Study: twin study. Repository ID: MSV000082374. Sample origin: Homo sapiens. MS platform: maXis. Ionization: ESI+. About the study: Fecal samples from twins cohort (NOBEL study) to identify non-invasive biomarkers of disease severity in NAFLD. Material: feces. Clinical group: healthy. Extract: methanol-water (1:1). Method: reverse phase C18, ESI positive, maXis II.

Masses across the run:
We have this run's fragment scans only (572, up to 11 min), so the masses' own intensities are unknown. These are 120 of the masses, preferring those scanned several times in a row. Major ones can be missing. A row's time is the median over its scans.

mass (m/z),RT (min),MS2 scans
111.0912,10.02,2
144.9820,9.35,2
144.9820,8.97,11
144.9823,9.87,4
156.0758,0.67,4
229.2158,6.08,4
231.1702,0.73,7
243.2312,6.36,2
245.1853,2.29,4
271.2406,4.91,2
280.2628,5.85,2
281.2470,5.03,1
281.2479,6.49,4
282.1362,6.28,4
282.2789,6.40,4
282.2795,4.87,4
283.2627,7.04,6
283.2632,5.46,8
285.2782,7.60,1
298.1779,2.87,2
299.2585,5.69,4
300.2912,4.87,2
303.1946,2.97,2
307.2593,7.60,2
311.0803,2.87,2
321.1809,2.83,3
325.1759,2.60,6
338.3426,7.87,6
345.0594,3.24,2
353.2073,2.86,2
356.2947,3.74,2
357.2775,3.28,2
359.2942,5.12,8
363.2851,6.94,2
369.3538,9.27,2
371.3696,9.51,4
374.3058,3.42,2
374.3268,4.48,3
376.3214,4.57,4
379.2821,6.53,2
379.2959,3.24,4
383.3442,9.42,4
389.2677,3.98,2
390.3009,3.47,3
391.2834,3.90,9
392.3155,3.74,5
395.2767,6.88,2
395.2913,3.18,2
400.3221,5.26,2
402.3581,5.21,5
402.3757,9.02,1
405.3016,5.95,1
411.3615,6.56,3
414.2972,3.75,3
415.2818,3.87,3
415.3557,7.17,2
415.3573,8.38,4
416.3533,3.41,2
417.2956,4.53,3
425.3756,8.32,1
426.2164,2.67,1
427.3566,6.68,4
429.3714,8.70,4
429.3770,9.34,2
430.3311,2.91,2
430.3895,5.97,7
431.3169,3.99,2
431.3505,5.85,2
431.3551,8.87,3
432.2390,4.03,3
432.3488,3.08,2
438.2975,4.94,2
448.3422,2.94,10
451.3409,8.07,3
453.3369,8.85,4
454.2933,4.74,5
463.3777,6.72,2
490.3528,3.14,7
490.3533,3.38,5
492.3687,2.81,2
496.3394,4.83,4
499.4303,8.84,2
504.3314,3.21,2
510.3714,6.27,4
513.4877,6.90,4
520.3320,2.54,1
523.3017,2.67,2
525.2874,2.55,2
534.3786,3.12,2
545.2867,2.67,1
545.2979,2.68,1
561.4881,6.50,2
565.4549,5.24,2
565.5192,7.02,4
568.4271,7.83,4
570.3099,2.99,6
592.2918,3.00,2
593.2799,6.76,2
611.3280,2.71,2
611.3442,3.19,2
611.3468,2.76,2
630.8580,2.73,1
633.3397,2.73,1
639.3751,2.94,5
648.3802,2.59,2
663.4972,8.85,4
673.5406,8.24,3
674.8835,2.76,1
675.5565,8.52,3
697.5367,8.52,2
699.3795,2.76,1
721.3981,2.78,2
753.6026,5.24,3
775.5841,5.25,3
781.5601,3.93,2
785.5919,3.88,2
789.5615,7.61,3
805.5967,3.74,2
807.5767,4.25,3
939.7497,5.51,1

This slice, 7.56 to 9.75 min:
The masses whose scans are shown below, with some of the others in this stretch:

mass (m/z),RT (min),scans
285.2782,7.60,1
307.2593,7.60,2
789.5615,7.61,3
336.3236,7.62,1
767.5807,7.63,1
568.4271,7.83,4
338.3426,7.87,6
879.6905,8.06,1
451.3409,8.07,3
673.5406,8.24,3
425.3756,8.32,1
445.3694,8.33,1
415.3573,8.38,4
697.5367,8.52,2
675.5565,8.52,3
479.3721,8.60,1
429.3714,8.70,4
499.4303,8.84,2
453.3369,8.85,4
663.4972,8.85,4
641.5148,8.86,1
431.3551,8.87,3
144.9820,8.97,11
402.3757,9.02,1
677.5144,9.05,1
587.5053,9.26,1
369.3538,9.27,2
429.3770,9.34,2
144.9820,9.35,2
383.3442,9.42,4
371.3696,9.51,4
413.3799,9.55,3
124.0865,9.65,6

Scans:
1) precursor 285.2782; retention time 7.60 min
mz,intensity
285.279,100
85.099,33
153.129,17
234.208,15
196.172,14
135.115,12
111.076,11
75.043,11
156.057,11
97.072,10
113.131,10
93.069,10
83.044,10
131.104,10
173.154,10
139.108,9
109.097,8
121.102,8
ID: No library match. No formula scored well. Low-mass fragments fit 113.131 C8H17+.

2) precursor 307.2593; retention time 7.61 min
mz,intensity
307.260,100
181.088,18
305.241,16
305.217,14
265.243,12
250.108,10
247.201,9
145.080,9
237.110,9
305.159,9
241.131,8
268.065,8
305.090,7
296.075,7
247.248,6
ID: Composition C18H36NaO2+; not identified further. This ion alone may not settle the call.

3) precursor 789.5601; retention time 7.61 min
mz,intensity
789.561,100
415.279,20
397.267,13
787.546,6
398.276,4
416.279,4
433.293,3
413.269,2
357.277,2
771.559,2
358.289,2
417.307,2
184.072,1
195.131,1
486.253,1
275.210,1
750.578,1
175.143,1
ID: Ion formula probably C48H78NaO7+. This scan alone may not settle the call. (p = 0.70).
Annotated peaks:
- 357.277 = C24H37O2+
- 397.267 = C24H38NaO3+
- 398.276 = C24H39NaO3+•
- 433.293 = C26H41O5+
- 789.561 = precursor
Ranked candidates for C48H78O7 [M+Na]+:
- CC(CCC(=O)O)C1CCC2C3C(O)CC4CC(OC(=O)CCC(C)C5CCC6C7CCC8CC(O)CCC8(C)C7CC(O)C56C)CCC4(C)C3CCC12C (0.03)
- CC(CCC(=O)OC1CCC2(C)C(C1)CC(O)C1C2CCC2(C)C(C(C)CCC(=O)O)CCC12)C1CCC2C3C(O)CC4CC(O)CCC4(C)C3CCC12C (0.03)
- CC(CCC(=O)OC1CCC2(C)C(CCC3C2CC(O)C2(C)C(C(C)CCC(=O)O)CCC32)C1)C1CCC2C3CCC4CC(O)CCC4(C)C3CC(O)C12C (0.03)
- CC(CCC(=O)OC1CC2C(CCC3CC(O)CCC32C)C2CCC(C(C)CCC(=O)O)C12C)C1CCC2C3CCC4CC(O)CCC4(C)C3CC(O)C12C (0.03)
- not listed (0.88)

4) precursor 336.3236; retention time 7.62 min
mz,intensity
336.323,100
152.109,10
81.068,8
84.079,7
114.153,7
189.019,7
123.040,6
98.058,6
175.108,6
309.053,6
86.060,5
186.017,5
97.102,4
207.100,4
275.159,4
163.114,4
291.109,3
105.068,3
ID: Ion formula probably C22H42NO+. This scan alone may not settle the call.

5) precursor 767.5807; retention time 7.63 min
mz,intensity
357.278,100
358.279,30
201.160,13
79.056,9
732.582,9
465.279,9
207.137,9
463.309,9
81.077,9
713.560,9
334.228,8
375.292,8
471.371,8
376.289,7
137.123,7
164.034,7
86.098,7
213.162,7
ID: Likely formula C48H78O7 ([M+H]+, ion C48H79O7+). (p = 0.74). Likely class: Steroids and steroid derivatives.
Annotated peaks:
- 207.137 = C13H19O2+
- 213.162 = C16H21+
- 357.278 = C24H37O2+
Ranked candidates for C48H78O7 [M+H]+:
- CC(CCC(=O)OC1CCC2(C)C(C1)CC(O)C1C2CCC2(C)C(C(C)CCC(=O)O)CCC12)C1CCC2C3C(O)CC4CC(O)CCC4(C)C3CCC12C (0.15)
- not listed (0.85)

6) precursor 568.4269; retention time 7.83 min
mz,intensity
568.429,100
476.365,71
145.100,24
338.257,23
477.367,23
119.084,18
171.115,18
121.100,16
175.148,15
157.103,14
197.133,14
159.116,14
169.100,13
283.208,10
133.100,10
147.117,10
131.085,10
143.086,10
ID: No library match. No formula scored well. Low-mass fragments fit 169.100 C13H13+, 159.116 C12H15+, 147.117 C11H15+, 145.100 C11H13+, 133.100 C10H13+, 131.085 C10H11+, 121.100 C9H13+, 119.084 C9H11+.

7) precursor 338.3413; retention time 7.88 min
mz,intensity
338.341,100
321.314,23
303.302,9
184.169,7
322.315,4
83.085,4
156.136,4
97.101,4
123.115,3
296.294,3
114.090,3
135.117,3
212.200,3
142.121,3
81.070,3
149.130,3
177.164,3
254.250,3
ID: A weak lead: FA 22:1 amide, C22H43NO, [M+H]+. (p = 0.62).
Annotated peaks:
- 81.070 = C6H9+
- 83.085 = C6H11+
- 97.101 = C7H13+
- 114.090 = C6H12NO+
- 123.115 = C9H15+
- 135.117 = C10H15+
- 177.164 = C13H21+
- 184.169 = C11H22NO+
- 212.200 = C13H26NO+
- 296.294 = C19H38NO+ (loss of C3H6)
- 303.302 = C22H39+ (loss of H2O + NH3)
- 321.314 = C22H41O+ (loss of NH3)
- 338.341 = precursor

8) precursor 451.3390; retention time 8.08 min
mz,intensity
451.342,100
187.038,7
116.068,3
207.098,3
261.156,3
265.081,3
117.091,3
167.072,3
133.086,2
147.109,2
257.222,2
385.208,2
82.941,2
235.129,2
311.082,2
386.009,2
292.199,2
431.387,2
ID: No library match. No formula scored well. Low-mass fragments fit 133.086 C6H13O3+, 117.091 C6H13O2+. Possible markers: 133.086 (polyethylene glycol unit).

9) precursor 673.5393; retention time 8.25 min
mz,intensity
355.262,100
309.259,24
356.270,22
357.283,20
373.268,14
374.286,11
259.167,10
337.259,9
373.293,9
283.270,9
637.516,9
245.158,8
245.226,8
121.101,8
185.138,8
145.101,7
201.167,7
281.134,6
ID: Likely CCCCCCCCC=CCCCCCCCC(=O)OC1CCC2(C)C(C1)CC(O)C1C2CC(O)C2(C)C(C(C)CCC(=O)O)CCC12 or a close isomer (C42H72O6, [M+H]+). (p = 0.77). Likely class: Steroids and steroid derivatives. This scan alone may not settle the call.
Annotated peaks:
- 121.101 = C9H13+
- 245.226 = C18H29+
- 259.167 = C17H23O2+
- 355.262 = C24H35O2+
- 356.270 = C24H36O2+•
- 373.293 = C21H41O5+
- 637.516 = C42H69O4+ (loss of 2 H2O)

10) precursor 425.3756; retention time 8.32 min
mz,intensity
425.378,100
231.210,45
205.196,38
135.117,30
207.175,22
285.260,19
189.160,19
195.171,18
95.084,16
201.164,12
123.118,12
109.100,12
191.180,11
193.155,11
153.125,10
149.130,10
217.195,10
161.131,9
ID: Ion formula probably C30H49O+.

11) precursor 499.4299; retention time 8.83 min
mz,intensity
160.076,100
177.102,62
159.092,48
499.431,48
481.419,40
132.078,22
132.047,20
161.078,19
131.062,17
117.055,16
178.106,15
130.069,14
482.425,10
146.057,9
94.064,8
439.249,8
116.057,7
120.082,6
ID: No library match. No formula scored well. Precursor loses H2O to 481.419. Low-mass fragments fit 117.055 C5H9O3+, 94.064 C6H8N+.

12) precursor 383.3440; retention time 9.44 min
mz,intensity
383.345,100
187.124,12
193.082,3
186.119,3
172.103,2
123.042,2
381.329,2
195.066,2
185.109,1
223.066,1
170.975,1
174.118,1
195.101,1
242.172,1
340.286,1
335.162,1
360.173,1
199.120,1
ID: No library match. No formula scored well.

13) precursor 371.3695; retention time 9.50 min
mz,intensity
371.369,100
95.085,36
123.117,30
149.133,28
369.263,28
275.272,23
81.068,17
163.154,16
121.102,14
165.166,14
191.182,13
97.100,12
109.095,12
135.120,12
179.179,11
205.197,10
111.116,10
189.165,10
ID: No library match. No formula scored well. Low-mass fragments fit 163.154 C6H19N4O+, 123.117 C9H15+, 111.116 C8H15+, 97.100 C7H13+, 95.085 C7H11+.

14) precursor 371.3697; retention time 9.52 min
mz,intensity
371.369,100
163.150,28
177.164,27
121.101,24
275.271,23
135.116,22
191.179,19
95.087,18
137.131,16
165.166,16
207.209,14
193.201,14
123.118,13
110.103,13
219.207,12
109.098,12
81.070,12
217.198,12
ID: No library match. No formula scored well. Low-mass fragments fit 137.131 C10H17+, 135.116 C10H15+, 121.101 C9H13+, 81.070 C6H9+.

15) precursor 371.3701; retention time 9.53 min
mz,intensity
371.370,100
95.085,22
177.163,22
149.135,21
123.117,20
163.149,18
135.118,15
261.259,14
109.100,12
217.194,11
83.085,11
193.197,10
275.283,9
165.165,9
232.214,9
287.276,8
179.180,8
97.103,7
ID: Ion formula probably C24H51S+.

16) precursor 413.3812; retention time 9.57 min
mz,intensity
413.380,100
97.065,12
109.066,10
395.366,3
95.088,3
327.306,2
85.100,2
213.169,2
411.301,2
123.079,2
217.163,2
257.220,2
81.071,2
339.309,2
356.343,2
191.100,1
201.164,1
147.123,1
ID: Ion formula probably C26H53OS+.

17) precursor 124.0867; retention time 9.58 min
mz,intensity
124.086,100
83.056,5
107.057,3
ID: Ion formula probably C6H10N3+. This scan alone may not settle the call.

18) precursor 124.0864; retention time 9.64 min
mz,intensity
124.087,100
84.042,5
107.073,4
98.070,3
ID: Ion formula probably C6H10N3+. This scan alone may not settle the call.

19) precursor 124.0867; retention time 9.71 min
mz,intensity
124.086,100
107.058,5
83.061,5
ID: Composition C6H10N3+; not identified further. This scan alone may not settle the call.

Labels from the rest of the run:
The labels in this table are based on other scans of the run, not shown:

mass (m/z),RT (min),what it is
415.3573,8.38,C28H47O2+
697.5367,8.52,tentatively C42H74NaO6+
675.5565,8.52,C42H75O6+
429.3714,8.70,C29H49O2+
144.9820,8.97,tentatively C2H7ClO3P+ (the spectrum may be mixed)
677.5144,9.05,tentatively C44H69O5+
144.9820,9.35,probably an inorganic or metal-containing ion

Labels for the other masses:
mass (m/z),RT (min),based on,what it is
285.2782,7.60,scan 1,unassigned
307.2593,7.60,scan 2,probably C18H36NaO2+
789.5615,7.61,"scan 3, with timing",probably [M+Na]+ of the molecule that gives 767.5807 (C48H78O7)
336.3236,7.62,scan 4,tentatively C22H42NO+
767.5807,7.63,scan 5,probably C48H78O7 [M+H]+
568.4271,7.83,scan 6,unassigned
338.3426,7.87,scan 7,"tentatively FA 22:1 amide, C22H43NO [M+H]+, usually a lab contaminant"
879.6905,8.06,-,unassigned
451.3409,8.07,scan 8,unassigned
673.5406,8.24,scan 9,"likely CCCCCCCCC=CCCCCCCCC(=O)OC1CCC2(C)C(C1)CC(O)C1C2CC(O)C2(C)C(C(C)CCC(=O)O)CCC12 or an isomer, C42H72O6 [M+H]+"
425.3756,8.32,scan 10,tentatively C30H49O+
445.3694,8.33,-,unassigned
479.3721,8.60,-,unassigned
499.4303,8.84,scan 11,unassigned
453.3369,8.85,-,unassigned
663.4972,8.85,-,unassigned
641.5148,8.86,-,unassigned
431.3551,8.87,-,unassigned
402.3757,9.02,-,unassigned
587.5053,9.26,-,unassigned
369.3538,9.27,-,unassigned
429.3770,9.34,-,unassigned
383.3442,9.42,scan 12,unassigned
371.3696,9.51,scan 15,tentatively C24H51S+
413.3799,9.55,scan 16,tentatively C26H53OS+
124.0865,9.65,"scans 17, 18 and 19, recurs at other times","tentatively C6H10N3+ (perhaps background, or a peak's tail)"

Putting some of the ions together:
- At 7.63 min, 2 masses probably come from one molecule, C48H78O7: 767.5807 [M+H]+ and 789.5615 [M+Na]+.